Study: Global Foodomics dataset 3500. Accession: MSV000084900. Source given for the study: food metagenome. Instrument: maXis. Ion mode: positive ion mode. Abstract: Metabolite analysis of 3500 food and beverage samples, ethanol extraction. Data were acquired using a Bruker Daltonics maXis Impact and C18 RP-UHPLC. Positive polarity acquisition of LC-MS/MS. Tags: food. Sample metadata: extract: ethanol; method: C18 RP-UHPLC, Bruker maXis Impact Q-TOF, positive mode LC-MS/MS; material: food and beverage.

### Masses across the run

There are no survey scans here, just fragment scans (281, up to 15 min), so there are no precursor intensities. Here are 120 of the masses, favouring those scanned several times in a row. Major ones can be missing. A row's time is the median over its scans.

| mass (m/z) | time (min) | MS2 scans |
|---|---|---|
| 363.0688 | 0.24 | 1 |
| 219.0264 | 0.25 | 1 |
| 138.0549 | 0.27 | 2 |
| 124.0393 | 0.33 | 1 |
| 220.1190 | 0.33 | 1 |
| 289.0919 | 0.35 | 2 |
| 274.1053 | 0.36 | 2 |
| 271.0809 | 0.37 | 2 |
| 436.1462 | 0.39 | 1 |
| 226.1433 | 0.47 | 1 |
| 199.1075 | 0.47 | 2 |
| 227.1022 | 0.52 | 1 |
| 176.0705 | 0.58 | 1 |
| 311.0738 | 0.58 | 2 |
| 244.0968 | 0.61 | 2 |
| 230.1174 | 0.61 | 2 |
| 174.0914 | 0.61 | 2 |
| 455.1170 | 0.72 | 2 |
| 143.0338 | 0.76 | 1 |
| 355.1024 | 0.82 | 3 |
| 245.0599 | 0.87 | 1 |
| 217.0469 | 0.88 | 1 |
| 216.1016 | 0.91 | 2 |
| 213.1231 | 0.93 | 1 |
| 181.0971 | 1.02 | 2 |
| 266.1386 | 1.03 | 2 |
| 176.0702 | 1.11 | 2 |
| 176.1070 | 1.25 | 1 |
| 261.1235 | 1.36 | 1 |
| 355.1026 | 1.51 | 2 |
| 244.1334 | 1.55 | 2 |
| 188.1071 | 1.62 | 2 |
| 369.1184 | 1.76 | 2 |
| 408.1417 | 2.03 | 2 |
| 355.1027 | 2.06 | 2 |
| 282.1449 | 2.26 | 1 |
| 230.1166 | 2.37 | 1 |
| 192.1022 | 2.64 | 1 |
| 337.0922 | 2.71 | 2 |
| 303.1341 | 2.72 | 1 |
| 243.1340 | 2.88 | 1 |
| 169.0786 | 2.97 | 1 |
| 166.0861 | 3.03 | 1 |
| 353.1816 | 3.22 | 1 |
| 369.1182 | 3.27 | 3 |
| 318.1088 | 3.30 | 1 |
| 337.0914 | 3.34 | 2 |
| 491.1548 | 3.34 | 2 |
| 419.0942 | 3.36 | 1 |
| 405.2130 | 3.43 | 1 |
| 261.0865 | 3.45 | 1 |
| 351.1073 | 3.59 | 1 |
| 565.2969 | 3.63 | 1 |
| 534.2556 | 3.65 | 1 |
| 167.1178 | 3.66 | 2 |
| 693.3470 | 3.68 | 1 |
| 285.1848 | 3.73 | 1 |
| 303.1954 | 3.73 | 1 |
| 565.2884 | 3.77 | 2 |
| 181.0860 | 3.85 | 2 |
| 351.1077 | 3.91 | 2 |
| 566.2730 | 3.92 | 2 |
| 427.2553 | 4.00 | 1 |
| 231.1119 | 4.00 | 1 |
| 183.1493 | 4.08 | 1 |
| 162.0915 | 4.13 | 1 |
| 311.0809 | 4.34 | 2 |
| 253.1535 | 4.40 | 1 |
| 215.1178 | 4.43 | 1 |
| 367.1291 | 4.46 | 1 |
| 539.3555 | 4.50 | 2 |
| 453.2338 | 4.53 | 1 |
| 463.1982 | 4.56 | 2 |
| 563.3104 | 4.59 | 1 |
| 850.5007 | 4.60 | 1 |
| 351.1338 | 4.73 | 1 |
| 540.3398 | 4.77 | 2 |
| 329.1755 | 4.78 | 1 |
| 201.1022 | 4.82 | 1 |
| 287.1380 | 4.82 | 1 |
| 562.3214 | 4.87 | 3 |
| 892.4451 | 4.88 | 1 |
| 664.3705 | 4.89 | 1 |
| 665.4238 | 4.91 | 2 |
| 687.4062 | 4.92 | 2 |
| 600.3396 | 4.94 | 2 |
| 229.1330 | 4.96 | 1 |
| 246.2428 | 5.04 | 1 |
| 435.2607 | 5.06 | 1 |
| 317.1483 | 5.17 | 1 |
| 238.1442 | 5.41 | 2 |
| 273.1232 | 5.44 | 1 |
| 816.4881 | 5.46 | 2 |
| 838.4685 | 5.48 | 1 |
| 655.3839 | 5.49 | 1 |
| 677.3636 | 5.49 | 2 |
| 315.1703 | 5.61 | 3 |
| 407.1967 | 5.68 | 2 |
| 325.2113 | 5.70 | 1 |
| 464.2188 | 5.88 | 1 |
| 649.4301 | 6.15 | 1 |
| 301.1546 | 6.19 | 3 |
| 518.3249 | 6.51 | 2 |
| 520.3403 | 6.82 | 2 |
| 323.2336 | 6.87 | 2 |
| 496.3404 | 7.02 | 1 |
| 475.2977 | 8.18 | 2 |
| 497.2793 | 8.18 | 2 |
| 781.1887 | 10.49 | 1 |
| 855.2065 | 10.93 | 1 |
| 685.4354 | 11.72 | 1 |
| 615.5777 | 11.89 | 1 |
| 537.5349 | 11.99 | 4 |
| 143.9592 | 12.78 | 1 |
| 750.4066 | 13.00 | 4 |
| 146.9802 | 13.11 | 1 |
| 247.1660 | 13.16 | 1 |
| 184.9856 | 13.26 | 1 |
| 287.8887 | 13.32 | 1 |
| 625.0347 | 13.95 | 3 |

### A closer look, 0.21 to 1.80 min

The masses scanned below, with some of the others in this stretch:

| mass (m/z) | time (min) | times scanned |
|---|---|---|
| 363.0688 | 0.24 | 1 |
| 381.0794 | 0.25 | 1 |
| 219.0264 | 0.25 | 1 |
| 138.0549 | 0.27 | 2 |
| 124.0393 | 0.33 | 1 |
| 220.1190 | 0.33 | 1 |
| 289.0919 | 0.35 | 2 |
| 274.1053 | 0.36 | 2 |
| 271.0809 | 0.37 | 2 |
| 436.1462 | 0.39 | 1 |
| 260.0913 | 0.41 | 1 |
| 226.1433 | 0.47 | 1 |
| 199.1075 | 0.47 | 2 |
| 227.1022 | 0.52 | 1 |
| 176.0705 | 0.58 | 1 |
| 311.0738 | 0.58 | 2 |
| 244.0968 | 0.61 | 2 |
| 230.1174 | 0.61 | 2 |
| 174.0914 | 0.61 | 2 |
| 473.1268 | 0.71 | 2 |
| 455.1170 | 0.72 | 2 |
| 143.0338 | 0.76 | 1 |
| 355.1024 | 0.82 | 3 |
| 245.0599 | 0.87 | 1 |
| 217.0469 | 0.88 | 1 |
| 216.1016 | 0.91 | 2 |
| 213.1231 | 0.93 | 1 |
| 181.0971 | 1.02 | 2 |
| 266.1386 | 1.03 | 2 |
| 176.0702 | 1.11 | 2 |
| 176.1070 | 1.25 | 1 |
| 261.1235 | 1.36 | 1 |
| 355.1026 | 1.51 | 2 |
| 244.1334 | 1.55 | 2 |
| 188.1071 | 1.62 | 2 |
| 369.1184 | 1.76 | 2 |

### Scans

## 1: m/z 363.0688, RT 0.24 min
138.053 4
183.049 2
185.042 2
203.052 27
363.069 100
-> Ion formula C15H16NaO9+; adduct and structure open. This ion alone may not settle the call.

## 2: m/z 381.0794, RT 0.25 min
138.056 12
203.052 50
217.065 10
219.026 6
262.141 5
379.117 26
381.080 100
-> Precursor loses C6H10O5 to 219.026. Ion formula C15H18NaO10+; adduct and structure open. This scan alone may not settle the call. Estimated probability 0.94.

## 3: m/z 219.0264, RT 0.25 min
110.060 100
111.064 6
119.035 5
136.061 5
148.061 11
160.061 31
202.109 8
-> Formula: undetermined. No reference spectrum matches.

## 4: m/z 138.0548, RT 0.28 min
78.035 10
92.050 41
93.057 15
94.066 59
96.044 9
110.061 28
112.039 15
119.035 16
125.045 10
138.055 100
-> Precursor loses CO to 110.061, C2H2O to 96.044, CO2 to 94.066, CH2O2 to 92.050. Ion formula C7H8NO2+; adduct and structure open. Estimated probability 0.98. Likely class: Pyridines and derivatives. This scan alone may not settle the call.

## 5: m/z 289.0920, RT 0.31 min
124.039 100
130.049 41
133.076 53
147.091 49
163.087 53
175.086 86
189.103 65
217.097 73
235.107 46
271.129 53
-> Ion formula C12H17O8+; adduct and structure open. This scan alone may not settle the call. Much of the strong signal is not assigned to this ion.

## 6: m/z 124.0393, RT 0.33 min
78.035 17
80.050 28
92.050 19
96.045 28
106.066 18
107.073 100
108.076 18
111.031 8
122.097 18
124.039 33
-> Precursor loses CO to 96.045, CO2 to 80.050. Ion formula C6H6NO2+; adduct and structure open. Much of the strong signal is not assigned to this ion.

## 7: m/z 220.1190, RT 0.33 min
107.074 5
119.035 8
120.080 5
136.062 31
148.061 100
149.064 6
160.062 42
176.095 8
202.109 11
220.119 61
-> Precursor loses H2O to 202.109. Assigned product ions: 160.062 C7H6N5+, 148.061 C6H6N5+, 136.062 C5H6N5+. [M+H]+ of C10H13N5O; best candidate, uncertain: Zeatin, CC(=CCNc1nc[nH]c2ncnc1-2)CO. Estimated probability 0.51. Likely class: Imidazopyrimidines.
Possible structures for C10H13N5O [M+H]+ (probability): Zeatin, CC(=CCNc1nc[nH]c2ncnc1-2)CO, p=0.51 | CC1(C)OC1CNc1ncnc2nc[nH]c12 (in silico), p=0.07 | 3-ethyl-1-(7H-purin-6-yl)azetidin-3-ol, CCC1(O)CN(c2ncnc3nc[nH]c23)C1, p=0.04 | something else, p=0.38

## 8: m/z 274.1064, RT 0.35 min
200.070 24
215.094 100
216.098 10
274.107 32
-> C15H16NO4+; most likely C15H15NO4 as [M+H]+. No structure assigned. Estimated probability 0.75.

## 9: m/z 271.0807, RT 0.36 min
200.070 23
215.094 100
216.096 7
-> Tentative composition C12H15O7+. This scan alone may not settle the call. Much of the strong signal is not assigned to this ion.

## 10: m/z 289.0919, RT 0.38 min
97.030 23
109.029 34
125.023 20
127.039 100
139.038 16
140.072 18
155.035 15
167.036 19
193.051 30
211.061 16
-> Assigned ions: 155.035 C7H7O4+, 127.039 C6H7O3+, 125.023 C6H5O3+, 109.029 C6H5O2+. Ion formula C12H17O8+; adduct and structure open. Estimated probability 0.98.

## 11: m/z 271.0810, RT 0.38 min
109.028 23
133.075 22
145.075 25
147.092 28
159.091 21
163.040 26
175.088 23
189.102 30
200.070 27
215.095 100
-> Precursor loses C6H10O5 to 109.028. Ion formula C12H15O7+; adduct and structure open. This ion alone may not settle the call. Much of the strong signal is not assigned to this ion.

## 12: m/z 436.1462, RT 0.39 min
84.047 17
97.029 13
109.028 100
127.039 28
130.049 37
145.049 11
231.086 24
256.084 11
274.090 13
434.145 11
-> Precursor loses C6H12O6 to 256.084. Tentative composition C17H26NO12+. This scan alone may not settle the call. Estimated probability 0.86.

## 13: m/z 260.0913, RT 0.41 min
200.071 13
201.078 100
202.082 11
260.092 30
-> Precursor loses C2H4O2 to 200.071. Tentative composition C14H14NO4+. This scan alone may not settle the call. Estimated probability 0.72.

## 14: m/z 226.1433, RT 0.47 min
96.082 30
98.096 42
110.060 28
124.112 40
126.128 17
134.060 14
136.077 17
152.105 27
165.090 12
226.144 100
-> Fragment formulas: 124.112 C8H14N+, 110.060 C6H8NO+, 98.096 C6H12N+, 96.082 C6H10N+. Ion formula C12H20NO3+; adduct and structure open. Estimated probability 0.97.

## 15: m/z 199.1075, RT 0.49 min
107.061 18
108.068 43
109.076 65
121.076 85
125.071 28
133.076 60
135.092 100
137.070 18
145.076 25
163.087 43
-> C9H15N2O3+; most likely C9H14N2O3 as [M+H]+. No structure assigned. Estimated probability 1.00. Likely class: Diazines.
Possible structures for C9H14N2O3 [M+H]+ (probability): 2-Methyl-3-(2',3',4'-trihydroxybutyl)pyrazine, Cc1nccnc1CC(O)C(O)CO, p=0.36 | 4-(6-methylpyrazin-2-yl)butane-1,2,3-triol, Cc1cncc(CC(O)C(O)CO)n1, p=0.17 | something else, p=0.47

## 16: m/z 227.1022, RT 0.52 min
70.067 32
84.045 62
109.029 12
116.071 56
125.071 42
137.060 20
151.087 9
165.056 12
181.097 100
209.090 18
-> C10H15N2O4+; most likely C10H14N2O4 as [M+H]+. No structure assigned. Estimated probability 0.95. Likely class: Carboxylic acids and derivatives.

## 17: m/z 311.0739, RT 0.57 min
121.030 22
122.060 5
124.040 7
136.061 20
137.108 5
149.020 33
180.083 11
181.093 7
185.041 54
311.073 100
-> Precursor loses C6H10O5 to 149.020. C12H16NaO8+; most likely C12H16O8 as [M+Na]+. No structure assigned. This scan alone may not settle the call. Estimated probability 0.93.
Possible structures for C12H16O8 [M+Na]+ (probability): Glucosylisomaltol, CC(=O)c1occc1OC1OC(CO)C(O)C(O)C1O, p=0.11 | 2-(2,3-dihydroxyphenoxy)-6-(hydroxymethyl)oxane-3,4,5-triol, OCC1OC(Oc2cccc(O)c2O)C(O)C(O)C1O, p=0.08 | Cc1occc(=O)c1OC1OC(CO)C(O)C(O)C1O, p=0.05 | 2-(2,4-dihydroxyphenoxy)-6-(hydroxymethyl)oxane-3,4,5-triol, OCC1OC(Oc2ccc(O)cc2O)C(O)C(O)C1O, p=0.03 | something else, p=0.73

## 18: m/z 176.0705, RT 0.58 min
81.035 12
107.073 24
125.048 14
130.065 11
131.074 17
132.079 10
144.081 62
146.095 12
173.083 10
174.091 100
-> Precursor loses CH2O2 to 130.065. Tentative composition C10H10NO2+.

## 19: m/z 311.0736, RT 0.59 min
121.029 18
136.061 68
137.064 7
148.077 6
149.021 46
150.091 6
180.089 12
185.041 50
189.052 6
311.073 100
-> Precursor loses C6H10O5 to 149.021. Ion formula C12H16NaO8+; adduct and structure open. This scan alone may not settle the call.

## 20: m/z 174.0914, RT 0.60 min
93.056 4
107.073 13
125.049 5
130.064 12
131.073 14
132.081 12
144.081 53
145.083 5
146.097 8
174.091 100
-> Assigned product ions: 146.097 C10H12N+, 144.081 C10H10N+, 132.081 C9H10N+, 130.064 C9H8N+. Ion formula C11H12NO+; adduct and structure open. Estimated probability 0.99.
Possible structures (probability): C[n+]1cccc(Cc2ccco2)c1 as [M]+ (in silico), p=0.06 | 5-(furan-2-ylmethyl)-2-methylpyridine, Cc1ccc(Cc2ccco2)cn1 as [M+H]+, p=0.04 | something else, p=0.90

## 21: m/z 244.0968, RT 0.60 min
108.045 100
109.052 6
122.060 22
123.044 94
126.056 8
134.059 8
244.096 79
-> Assigned ions: 134.059 C8H8NO+, 126.056 C6H8NO2+, 123.044 C7H7O2+, 122.060 C7H8NO+, 108.045 C6H6NO+. C14H14NO3+; most likely C14H13NO3 as [M+H]+. No structure assigned. Estimated probability 0.82.

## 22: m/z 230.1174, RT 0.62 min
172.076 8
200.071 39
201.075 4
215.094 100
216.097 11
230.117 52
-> C14H16NO2+; most likely C14H15NO2 as [M+H]+. No structure assigned. Estimated probability 0.98.

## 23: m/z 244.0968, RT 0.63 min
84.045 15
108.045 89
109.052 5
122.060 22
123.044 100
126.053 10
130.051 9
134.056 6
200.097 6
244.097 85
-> Fragments: 123.044 C7H7O2+, 122.060 C7H8NO+, 108.045 C6H6NO+. C14H14NO3+; most likely C14H13NO3 as [M+H]+. No structure assigned. Estimated probability 0.81.

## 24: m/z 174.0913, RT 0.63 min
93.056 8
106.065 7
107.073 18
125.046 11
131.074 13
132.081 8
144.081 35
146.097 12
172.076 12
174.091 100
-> Precursor loses CO to 146.097, CH2O to 144.081, C2H2O to 132.081. Ion formula C11H12NO+; adduct and structure open. This scan alone may not settle the call. Estimated probability 0.91.

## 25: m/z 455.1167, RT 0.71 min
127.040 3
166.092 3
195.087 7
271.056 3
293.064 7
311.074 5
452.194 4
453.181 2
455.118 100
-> Precursor loses C6H10O5 to 293.064. Tentative composition C18H24NaO12+. Estimated probability 0.63.
Possible structures for C18H24O12 [M+Na]+ (probability): Griselinoside, COC(=O)C1=COC(OC2OC(CO)C(O)C(O)C2O)C2C(C(=O)OC)CC(=O)C12, p=0.30 | Asperulosidic acid, CC(=O)OCC1=CC(O)C2C(C(=O)O)=COC(OC3OC(CO)C(O)C(O)C3O)C12, p=0.05 | something else, p=0.65

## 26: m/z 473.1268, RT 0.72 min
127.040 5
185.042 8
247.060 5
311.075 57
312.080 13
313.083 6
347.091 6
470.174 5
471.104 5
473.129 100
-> Precursor loses C6H10O5 to 311.075. Tentative composition C18H26NaO13+. This ion alone may not settle the call. Estimated probability 0.86.

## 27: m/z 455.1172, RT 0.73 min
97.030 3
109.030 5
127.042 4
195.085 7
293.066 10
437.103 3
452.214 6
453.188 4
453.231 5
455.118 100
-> Tentative composition C18H24NaO12+. This scan alone may not settle the call.

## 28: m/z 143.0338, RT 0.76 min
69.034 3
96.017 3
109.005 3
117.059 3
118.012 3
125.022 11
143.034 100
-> Precursor loses H2O to 125.022, C2H2O3 to 69.034. C6H7O4+; most likely C6H6O4 as [M+H]+. No structure assigned. Estimated probability 0.78.
Possible structures for C6H6O4 [M+H]+ (probability): 4-hydroxy-5-methylfuran-2-carboxylic acid, Cc1oc(C(=O)O)cc1O, p=0.05 | cis,cis-muconic acid, O=C(O)C=CC=CC(=O)O, p=0.03 | 4-(hydroxymethyl)-5-hydroxy-2h-pyran-2-one, O=c1cc(CO)c(O)co1, p=0.03 | something else, p=0.89

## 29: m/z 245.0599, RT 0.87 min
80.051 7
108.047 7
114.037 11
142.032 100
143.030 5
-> C9H13N2O4S+; most likely C9H12N2O4S as [M+H]+. No structure assigned. Estimated probability 0.97. Likely class: Carboxylic acids and derivatives.
Possible structures for C9H12N2O4S [M+H]+ (probability): O=C(O)CNC(=O)C1CSC2CCC(=O)N21 (in silico), p=0.10 | O=C(O)CNC(=O)C12CCC(=O)N1CCS2 (in silico), p=0.05 | something else, p=0.85

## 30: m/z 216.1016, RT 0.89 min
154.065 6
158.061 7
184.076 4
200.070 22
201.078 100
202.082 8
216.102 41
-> C13H14NO2+; most likely C13H13NO2 as [M+H]+. No structure assigned. Estimated probability 0.82.

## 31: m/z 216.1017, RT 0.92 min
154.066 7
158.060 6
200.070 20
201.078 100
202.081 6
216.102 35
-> C13H14NO2+; most likely C13H13NO2 as [M+H]+. No structure assigned. Estimated probability 0.82.

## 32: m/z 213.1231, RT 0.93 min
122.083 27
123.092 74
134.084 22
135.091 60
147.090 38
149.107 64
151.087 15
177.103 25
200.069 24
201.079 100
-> Precursor loses 2 H2O to 177.103, CH2O2 + H2O to 149.107. C10H17N2O3+; most likely C10H16N2O3 as [M+H]+. No structure assigned. Estimated probability 0.95. Likely class: Diazines.

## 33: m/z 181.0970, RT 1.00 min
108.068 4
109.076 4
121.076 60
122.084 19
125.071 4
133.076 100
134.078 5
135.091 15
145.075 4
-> Peaks explained: 133.076 C8H9N2+, 121.076 C7H9N2+. Ion formula C9H13N2O2+; adduct and structure open. Estimated probability 1.00.

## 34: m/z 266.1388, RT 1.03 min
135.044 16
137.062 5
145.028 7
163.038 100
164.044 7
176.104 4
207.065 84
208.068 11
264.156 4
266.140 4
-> Precursor loses C3H9N to 207.065. Peaks explained: 207.065 C11H11O4+, 163.038 C9H7O3+, 145.028 C9H5O2+, 135.044 C8H7O2+. [M]+ of C14H20NO4; best candidate, uncertain: Caffeoylcholine, C[N+](C)(C)CCOC(=O)C=Cc1ccc(O)c(O)c1. Estimated probability 0.69. Likely class: Cinnamic acids and derivatives.
Possible structures for C14H20NO4 [M]+ (probability): Caffeoylcholine, C[N+](C)(C)CCOC(=O)C=Cc1ccc(O)c(O)c1, p=0.69 | something else, p=0.31

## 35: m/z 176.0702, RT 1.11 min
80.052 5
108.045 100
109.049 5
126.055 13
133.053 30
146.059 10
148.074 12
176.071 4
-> C10H10NO2+; most likely C10H9NO2 as [M+H]+. No structure assigned. Estimated probability 0.97.
Possible structures for C10H9NO2 [M+H]+ (probability): Oc1ccc(Cc2ccco2)nc1 (in silico), p=0.17 | something else, p=0.83

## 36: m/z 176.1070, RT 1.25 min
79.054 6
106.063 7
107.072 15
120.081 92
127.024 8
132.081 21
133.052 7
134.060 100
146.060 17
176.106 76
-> Assigned product ions: 146.060 C9H8NO+, 134.060 C8H8NO+, 132.081 C9H10N+, 120.081 C8H10N+. Ion formula C11H14NO+; adduct and structure open. Estimated probability 1.00.

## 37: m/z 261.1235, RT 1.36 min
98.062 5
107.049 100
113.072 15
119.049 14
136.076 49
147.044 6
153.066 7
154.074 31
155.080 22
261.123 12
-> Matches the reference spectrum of cyclo(tyrosyl-prolyl). Formula C14H16N2O3, ion [M+H]+, structure O=C1C(Cc2ccc(O)cc2)N=C(O)C2CCCN12. (Organic acids and derivatives / Carboxylic acids and derivatives)

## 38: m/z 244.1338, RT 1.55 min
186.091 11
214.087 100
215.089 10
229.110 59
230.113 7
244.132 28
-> Assigned ions: 214.087 C13H12NO2+, 186.091 C12H12NO+. C15H18NO2+; most likely C15H17NO2 as [M+H]+. No structure assigned. Estimated probability 0.90.
Possible structures for C15H17NO2 [M+H]+ (probability): 5,8-dimethoxy-1,2,3,4-tetrahydroacridine, COc1ccc(OC)c2nc3c(cc12)CCCC3, p=0.13 | something else, p=0.87

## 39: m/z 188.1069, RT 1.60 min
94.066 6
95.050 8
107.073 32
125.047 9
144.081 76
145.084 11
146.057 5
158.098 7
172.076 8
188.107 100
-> Tentative composition C12H14NO+. This spectrum alone may not be enough to confirm it. Estimated probability 0.78.

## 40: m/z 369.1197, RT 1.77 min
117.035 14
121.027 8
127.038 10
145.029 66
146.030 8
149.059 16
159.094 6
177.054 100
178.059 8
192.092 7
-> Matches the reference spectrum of 4-Feruloylquinic acid. Formula C17H20O9, ion [M+H]+, structure C(=O)(C=Cc1ccc(O)c(OC)c1)OC1C(O)CC(O)(C(=O)O)CC1O. Ambiguous: 3-O-Feruloylquinic acid (COc1cc(C=CC(=O)OC2CC(O)(C(=O)O)CC(O)C2O)ccc1O) fits too. Belongs to Organooxygen compounds.

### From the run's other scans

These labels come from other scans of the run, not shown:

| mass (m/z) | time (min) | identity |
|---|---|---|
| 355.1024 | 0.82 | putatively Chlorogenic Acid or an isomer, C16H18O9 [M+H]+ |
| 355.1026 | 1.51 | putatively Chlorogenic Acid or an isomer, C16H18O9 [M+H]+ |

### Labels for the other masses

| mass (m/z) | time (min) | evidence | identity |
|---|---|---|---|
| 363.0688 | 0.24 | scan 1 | probably C15H16NaO9+ |
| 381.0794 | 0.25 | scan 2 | probably C15H18NaO10+ |
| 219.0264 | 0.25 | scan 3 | not assigned |
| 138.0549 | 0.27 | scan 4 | probably C7H8NO2+ |
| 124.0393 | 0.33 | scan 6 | probably C6H6NO2+ (the spectrum may be mixed) |
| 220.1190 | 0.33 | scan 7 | tentatively Zeatin, C10H13N5O [M+H]+ |
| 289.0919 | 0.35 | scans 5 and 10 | probably C12H17O8+ (the spectrum may be mixed) |
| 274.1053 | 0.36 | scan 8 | probably C15H15NO4 [M+H]+ |
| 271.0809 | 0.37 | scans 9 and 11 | tentatively C12H15O7+ (the spectrum may be mixed) |
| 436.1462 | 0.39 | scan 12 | tentatively C17H26NO12+ |
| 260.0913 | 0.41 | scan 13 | tentatively C14H14NO4+ |
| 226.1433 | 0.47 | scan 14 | C12H20NO3+ |
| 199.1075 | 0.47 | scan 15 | probably C9H14N2O3 [M+H]+ |
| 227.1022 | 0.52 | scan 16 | probably C10H14N2O4 [M+H]+ |
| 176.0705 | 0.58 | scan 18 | tentatively C10H10NO2+ |
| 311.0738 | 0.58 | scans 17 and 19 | probably C12H16O8 [M+Na]+ |
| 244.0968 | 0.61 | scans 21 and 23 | probably C14H13NO3 [M+H]+ |
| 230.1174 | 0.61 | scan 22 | probably C14H15NO2 [M+H]+ |
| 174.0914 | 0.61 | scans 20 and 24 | C11H12NO+ |
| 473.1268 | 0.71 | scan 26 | tentatively C18H26NaO13+ |
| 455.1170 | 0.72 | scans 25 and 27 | tentatively C18H24NaO12+ |
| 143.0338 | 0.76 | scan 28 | probably C6H6O4 [M+H]+ |
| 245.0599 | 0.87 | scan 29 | probably C9H12N2O4S [M+H]+ |
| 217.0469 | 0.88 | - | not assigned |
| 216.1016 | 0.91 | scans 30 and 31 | probably C13H13NO2 [M+H]+ |
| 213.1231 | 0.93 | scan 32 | probably C10H16N2O3 [M+H]+ |
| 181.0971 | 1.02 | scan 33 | C9H13N2O2+ |
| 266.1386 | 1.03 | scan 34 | tentatively Caffeoylcholine, C14H20NO4 [M]+ |
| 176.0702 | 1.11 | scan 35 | probably C10H9NO2 [M+H]+ |
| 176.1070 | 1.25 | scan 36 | C11H14NO+ |
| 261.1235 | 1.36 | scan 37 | putatively cyclo(tyrosyl-prolyl), C14H16N2O3 [M+H]+ |
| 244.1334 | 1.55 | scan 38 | probably C15H17NO2 [M+H]+ |
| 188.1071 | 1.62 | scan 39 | tentatively C12H14NO+ |
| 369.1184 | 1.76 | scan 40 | putatively 4-Feruloylquinic acid or an isomer, C17H20O9 [M+H]+ |